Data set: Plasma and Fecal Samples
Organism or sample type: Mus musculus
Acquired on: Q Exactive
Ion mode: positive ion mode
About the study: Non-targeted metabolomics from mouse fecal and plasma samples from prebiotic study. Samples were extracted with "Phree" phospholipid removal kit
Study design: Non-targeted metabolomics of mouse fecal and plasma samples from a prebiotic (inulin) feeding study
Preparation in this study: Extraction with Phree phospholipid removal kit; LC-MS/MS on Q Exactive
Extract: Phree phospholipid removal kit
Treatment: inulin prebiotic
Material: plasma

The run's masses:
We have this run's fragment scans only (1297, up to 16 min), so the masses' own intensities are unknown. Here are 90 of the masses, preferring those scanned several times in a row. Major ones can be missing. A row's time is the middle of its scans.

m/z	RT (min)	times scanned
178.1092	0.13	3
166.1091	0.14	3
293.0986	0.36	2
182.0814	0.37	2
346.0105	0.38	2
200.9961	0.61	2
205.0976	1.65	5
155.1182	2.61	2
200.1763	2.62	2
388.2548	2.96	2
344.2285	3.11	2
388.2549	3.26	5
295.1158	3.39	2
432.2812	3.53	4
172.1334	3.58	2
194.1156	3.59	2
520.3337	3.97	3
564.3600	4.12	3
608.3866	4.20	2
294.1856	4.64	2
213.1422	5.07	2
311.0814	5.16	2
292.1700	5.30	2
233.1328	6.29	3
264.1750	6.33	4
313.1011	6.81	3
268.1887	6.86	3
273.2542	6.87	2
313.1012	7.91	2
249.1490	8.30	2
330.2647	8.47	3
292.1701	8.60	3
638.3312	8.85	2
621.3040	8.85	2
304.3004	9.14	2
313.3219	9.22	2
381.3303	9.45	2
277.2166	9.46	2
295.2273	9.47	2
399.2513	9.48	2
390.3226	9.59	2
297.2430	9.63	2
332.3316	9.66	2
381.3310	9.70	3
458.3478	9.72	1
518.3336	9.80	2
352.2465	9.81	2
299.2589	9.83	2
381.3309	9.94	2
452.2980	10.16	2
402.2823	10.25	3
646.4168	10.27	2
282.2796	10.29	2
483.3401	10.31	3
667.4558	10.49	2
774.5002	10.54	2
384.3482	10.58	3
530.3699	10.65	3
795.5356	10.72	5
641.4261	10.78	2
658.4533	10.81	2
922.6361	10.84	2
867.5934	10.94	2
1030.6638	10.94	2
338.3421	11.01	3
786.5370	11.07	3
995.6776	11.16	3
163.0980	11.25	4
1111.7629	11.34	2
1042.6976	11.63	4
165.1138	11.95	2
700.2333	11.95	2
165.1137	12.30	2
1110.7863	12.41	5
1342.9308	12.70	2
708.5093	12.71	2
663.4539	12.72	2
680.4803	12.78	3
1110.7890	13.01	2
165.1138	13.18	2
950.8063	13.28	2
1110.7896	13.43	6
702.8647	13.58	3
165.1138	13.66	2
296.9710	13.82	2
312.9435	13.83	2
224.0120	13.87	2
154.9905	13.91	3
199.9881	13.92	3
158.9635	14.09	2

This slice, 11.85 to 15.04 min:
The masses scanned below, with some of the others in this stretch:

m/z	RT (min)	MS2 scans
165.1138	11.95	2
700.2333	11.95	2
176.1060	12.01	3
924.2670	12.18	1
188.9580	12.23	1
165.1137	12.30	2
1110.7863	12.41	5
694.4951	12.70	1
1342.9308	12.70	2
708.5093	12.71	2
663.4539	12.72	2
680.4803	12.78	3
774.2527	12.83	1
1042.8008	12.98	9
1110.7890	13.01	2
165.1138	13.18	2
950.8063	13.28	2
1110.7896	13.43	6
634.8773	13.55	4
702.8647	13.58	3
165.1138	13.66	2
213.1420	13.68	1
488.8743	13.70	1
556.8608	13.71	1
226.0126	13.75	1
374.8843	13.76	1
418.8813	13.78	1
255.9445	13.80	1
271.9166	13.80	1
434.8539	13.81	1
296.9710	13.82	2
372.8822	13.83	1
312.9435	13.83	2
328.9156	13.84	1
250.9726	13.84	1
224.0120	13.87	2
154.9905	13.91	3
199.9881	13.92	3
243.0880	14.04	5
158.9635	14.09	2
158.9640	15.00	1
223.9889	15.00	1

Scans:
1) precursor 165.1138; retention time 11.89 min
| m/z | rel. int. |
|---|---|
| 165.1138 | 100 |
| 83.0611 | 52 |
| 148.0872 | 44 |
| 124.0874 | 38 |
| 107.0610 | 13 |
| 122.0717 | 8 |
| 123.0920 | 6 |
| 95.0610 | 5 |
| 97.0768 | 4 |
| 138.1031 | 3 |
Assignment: Ion formula C8H13N4+; adduct and structure open.
Peak formulas, by exact mass: m/z 165.1138 C8H13N4+ precursor; m/z 148.0872 C8H10N3+ (loss of NH3); m/z 138.1031 C7H12N3+ (loss of HCN); m/z 124.0874 C6H10N3+ (loss of C2H3N); m/z 123.0920 C7H11N2+ (loss of CH2N2); m/z 122.0717 C6H8N3+ (loss of C2H5N); m/z 107.0610 C6H7N2+ (loss of C2H6N2); m/z 97.0768 C5H9N2+ (loss of C3H4N2); m/z 95.0610 C5H7N2+ (loss of C3H6N2); m/z 83.0611 C4H7N2+ (loss of C4H6N2)

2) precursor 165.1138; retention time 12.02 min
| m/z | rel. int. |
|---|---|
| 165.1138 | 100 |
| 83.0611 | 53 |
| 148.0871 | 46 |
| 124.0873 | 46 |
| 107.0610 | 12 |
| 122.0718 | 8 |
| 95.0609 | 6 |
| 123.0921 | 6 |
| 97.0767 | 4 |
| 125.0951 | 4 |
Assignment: Ion formula C8H13N4+; adduct and structure open.
Peak formulas, by exact mass: m/z 165.1138 C8H13N4+ precursor; m/z 148.0871 C8H10N3+ (loss of NH3); m/z 124.0873 C6H10N3+ (loss of C2H3N); m/z 123.0921 C7H11N2+ (loss of CH2N2); m/z 122.0718 C6H8N3+ (loss of C2H5N); m/z 107.0610 C6H7N2+ (loss of C2H6N2); m/z 97.0767 C5H9N2+ (loss of C3H4N2); m/z 95.0609 C5H7N2+ (loss of C3H6N2); m/z 83.0611 C4H7N2+ (loss of C4H6N2)

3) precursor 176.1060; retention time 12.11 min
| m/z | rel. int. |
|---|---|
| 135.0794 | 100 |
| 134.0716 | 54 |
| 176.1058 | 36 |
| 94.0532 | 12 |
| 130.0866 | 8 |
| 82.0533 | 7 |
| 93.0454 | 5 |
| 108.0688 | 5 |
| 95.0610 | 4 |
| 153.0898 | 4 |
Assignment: Low-mass fragments fit 134.0716 C7H8N3+. No confident formula. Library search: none.

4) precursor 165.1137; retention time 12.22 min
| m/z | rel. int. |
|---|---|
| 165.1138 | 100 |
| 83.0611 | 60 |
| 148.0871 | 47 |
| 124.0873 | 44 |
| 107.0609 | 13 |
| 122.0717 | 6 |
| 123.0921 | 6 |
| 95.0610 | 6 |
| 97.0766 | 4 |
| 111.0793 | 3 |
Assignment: Ion formula C8H13N4+; adduct and structure open.
Peak formulas, by exact mass: m/z 165.1138 C8H13N4+ precursor; m/z 148.0871 C8H10N3+ (loss of NH3); m/z 124.0873 C6H10N3+ (loss of C2H3N); m/z 123.0921 C7H11N2+ (loss of CH2N2); m/z 122.0717 C6H8N3+ (loss of C2H5N); m/z 107.0609 C6H7N2+ (loss of C2H6N2); m/z 97.0766 C5H9N2+ (loss of C3H4N2); m/z 95.0610 C5H7N2+ (loss of C3H6N2); m/z 83.0611 C4H7N2+ (loss of C4H6N2)

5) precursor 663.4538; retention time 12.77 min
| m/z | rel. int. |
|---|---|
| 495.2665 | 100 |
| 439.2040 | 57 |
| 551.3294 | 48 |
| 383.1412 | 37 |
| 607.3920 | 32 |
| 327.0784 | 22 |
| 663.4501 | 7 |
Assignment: C42H63O4P, seen as [M+H]+. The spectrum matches Tris(2,4-di-tert-butylphenyl)phosphate, CC(C)(C)c1ccc(OP(=O)(Oc2ccc(C(C)(C)C)cc2C(C)(C)C)Oc2ccc(C(C)(C)C)cc2C(C)(C)C)c(C(C)(C)C)c1 (MSI level 2).
Peak formulas, by exact mass: m/z 663.4501 C42H64O4P+ precursor; m/z 607.3920 C38H56O4P+ (loss of C4H8); m/z 551.3294 C34H48O4P+; m/z 495.2665 C30H40O4P+; m/z 439.2040 C26H32O4P+; m/z 383.1412 C22H24O4P+

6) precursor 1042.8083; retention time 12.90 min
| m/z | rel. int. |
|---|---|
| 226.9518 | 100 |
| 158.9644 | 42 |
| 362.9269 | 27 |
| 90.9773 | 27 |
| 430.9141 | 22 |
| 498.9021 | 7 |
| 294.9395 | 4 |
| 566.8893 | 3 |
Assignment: Probably not a sample metabolite as such: salt cluster ion, C15H11O26F6Na14+.

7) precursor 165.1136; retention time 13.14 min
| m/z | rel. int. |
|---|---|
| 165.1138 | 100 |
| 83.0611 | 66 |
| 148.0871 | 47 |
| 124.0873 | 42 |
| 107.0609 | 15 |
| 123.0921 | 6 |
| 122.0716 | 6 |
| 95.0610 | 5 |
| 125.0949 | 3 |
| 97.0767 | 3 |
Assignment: Ion formula C8H13N4+; adduct and structure open.
Peak formulas, by exact mass: m/z 165.1138 C8H13N4+ precursor; m/z 148.0871 C8H10N3+ (loss of NH3); m/z 124.0873 C6H10N3+ (loss of C2H3N); m/z 123.0921 C7H11N2+ (loss of CH2N2); m/z 122.0716 C6H8N3+ (loss of C2H5N); m/z 107.0609 C6H7N2+ (loss of C2H6N2); m/z 97.0767 C5H9N2+ (loss of C3H4N2); m/z 95.0610 C5H7N2+ (loss of C3H6N2); m/z 83.0611 C4H7N2+ (loss of C4H6N2)

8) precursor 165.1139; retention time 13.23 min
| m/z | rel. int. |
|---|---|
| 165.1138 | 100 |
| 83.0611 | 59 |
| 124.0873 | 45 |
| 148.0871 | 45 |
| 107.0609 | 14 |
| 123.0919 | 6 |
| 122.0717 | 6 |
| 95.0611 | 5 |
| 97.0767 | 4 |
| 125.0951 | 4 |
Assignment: Ion formula C8H13N4+; adduct and structure open.
Peak formulas, by exact mass: m/z 165.1138 C8H13N4+ precursor; m/z 148.0871 C8H10N3+ (loss of NH3); m/z 124.0873 C6H10N3+ (loss of C2H3N); m/z 123.0919 C7H11N2+ (loss of CH2N2); m/z 122.0717 C6H8N3+ (loss of C2H5N); m/z 107.0609 C6H7N2+ (loss of C2H6N2); m/z 97.0767 C5H9N2+ (loss of C3H4N2); m/z 95.0611 C5H7N2+ (loss of C3H6N2); m/z 83.0611 C4H7N2+ (loss of C4H6N2)

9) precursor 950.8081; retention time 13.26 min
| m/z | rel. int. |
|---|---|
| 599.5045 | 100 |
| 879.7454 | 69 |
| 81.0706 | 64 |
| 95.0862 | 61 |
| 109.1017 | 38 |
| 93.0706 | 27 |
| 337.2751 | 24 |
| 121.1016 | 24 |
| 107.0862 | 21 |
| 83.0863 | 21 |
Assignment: Tentative composition C57H108NO9+.
Peak formulas, by exact mass: m/z 879.7454 C57H99O6+; m/z 337.2751 C21H37O3+; m/z 121.1016 C9H13+; m/z 109.1017 C8H13+; m/z 107.0862 C8H11+; m/z 95.0862 C7H11+; m/z 93.0706 C7H9+; m/z 83.0863 C6H11+; m/z 81.0706 C6H9+

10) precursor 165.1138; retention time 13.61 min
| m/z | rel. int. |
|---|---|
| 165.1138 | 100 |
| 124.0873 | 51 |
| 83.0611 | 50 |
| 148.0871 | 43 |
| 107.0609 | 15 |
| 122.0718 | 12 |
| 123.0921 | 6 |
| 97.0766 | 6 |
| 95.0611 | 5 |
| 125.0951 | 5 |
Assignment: Ion formula C8H13N4+; adduct and structure open.
Peak formulas, by exact mass: m/z 165.1138 C8H13N4+ precursor; m/z 148.0871 C8H10N3+ (loss of NH3); m/z 124.0873 C6H10N3+ (loss of C2H3N); m/z 123.0921 C7H11N2+ (loss of CH2N2); m/z 122.0718 C6H8N3+ (loss of C2H5N); m/z 107.0609 C6H7N2+ (loss of C2H6N2); m/z 97.0766 C5H9N2+ (loss of C3H4N2); m/z 95.0611 C5H7N2+ (loss of C3H6N2); m/z 83.0611 C4H7N2+ (loss of C4H6N2)

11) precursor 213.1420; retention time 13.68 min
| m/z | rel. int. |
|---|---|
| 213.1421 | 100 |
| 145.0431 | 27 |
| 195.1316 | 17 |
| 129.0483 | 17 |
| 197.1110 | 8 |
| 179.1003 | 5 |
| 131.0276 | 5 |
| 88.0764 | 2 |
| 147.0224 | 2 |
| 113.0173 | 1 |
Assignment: Losses from the precursor: H2O to 195.1316. No confident formula. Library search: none.

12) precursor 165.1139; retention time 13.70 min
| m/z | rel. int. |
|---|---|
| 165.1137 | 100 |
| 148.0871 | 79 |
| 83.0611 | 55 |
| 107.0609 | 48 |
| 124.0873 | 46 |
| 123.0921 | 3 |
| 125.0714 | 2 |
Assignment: Ion formula C8H13N4+; adduct and structure open.
Peak formulas, by exact mass: m/z 165.1137 C8H13N4+ precursor; m/z 148.0871 C8H10N3+ (loss of NH3); m/z 124.0873 C6H10N3+ (loss of C2H3N); m/z 123.0921 C7H11N2+ (loss of CH2N2); m/z 107.0609 C6H7N2+ (loss of C2H6N2); m/z 83.0611 C4H7N2+ (loss of C4H6N2)

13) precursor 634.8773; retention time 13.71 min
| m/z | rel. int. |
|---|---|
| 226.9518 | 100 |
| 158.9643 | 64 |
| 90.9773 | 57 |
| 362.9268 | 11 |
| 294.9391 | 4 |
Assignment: Reads as salt cluster ion.

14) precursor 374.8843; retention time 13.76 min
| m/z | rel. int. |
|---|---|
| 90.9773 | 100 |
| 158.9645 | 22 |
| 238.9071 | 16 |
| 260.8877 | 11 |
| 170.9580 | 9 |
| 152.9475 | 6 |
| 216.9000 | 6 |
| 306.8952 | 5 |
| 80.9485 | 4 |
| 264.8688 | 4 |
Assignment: Reads as inorganic or metal-containing ion.

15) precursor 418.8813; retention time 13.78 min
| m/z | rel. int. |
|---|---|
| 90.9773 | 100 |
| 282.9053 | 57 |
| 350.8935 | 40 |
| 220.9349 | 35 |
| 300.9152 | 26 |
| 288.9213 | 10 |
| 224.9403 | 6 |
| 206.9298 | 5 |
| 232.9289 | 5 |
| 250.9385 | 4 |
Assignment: Reads as inorganic or metal-containing ion.

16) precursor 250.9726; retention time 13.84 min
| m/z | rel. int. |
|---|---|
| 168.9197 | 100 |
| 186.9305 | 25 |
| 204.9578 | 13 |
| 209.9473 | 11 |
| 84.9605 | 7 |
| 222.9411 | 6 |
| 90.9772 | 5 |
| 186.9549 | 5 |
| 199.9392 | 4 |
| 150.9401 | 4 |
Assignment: Reads as inorganic or metal-containing ion.

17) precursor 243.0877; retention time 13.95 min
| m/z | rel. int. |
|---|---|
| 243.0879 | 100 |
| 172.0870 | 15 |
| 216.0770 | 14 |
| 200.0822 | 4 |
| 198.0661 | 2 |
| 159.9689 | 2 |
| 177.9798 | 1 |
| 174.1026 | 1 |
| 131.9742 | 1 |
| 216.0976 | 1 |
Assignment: lumichrome, Cc1cc2nc3[nH]c(=O)[nH]c(=O)c3nc2cc1C or a close isomer (C12H10N4O2, [M+H]+).
Peak formulas, by exact mass: m/z 243.0879 C12H11N4O2+ precursor; m/z 216.0770 C11H10N3O2+ (loss of HCN); m/z 200.0822 C11H10N3O+ (loss of HNCO); m/z 198.0661 C11H8N3O+ (loss of CH3NO); m/z 172.0870 C10H10N3+ (loss of C2HNO2)
Possible structures for C12H10N4O2 [M+H]+ (probability): lumichrome, Cc1cc2nc3[nH]c(=O)[nH]c(=O)c3nc2cc1C 0.47; something else 0.53

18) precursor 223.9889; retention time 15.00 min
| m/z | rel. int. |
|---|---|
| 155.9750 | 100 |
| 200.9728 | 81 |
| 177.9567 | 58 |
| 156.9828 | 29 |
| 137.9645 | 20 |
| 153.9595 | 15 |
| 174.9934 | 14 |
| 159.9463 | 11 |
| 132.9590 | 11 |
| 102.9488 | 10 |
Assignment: Reads as inorganic or metal-containing ion.

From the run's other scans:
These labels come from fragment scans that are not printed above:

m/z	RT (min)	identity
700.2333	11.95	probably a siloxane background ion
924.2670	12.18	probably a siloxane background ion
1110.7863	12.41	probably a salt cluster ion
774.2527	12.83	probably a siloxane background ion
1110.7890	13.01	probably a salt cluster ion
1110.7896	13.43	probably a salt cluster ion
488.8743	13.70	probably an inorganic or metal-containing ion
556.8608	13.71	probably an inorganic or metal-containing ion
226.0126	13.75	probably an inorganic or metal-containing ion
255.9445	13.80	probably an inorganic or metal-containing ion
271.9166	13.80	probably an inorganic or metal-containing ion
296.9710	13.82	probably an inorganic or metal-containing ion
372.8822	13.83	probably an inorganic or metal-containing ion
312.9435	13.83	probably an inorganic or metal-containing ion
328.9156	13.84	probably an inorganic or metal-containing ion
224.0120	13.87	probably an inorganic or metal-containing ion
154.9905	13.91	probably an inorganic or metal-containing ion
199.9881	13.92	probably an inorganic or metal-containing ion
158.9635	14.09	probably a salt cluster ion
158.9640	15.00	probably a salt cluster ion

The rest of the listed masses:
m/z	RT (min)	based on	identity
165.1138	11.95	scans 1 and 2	C8H13N4+
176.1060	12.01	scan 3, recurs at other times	no label (perhaps background, or a peak's tail)
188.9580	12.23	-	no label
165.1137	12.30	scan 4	C8H13N4+
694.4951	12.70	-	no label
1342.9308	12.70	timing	probably [2M+NH4]+ of the molecule that gives 663.4539 (putatively Tris(2,4-di-tert-butylphenyl)phosphate), usually a lab contaminant
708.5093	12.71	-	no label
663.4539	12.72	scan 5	putatively Tris(2,4-di-tert-butylphenyl)phosphate, C42H63O4P [M+H]+, usually a lab contaminant
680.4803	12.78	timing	probably [M+NH4]+ of the molecule that gives 663.4539 (putatively Tris(2,4-di-tert-butylphenyl)phosphate), usually a lab contaminant
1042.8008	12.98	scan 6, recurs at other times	probably a salt cluster ion (perhaps background, or a peak's tail)
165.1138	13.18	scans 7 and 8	C8H13N4+
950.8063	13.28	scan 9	tentatively C57H108NO9+
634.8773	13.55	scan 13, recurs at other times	probably a salt cluster ion (perhaps background, or a peak's tail)
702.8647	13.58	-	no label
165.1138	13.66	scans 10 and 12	C8H13N4+
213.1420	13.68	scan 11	no label
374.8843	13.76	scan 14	probably an inorganic or metal-containing ion
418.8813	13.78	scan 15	probably an inorganic or metal-containing ion
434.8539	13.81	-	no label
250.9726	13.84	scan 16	probably an inorganic or metal-containing ion
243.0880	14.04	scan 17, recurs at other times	lumichrome or an isomer, C12H10N4O2 [M+H]+ (perhaps background, or a peak's tail)
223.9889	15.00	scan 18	probably an inorganic or metal-containing ion

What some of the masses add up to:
- At 12.72 min, 3 masses probably come from one molecule, putatively Tris(2,4-di-tert-butylphenyl)phosphate (C42H63O4P), usually a lab contaminant: 663.4539 [M+H]+, 680.4803 [M+NH4]+ and 1342.9308 [2M+NH4]+.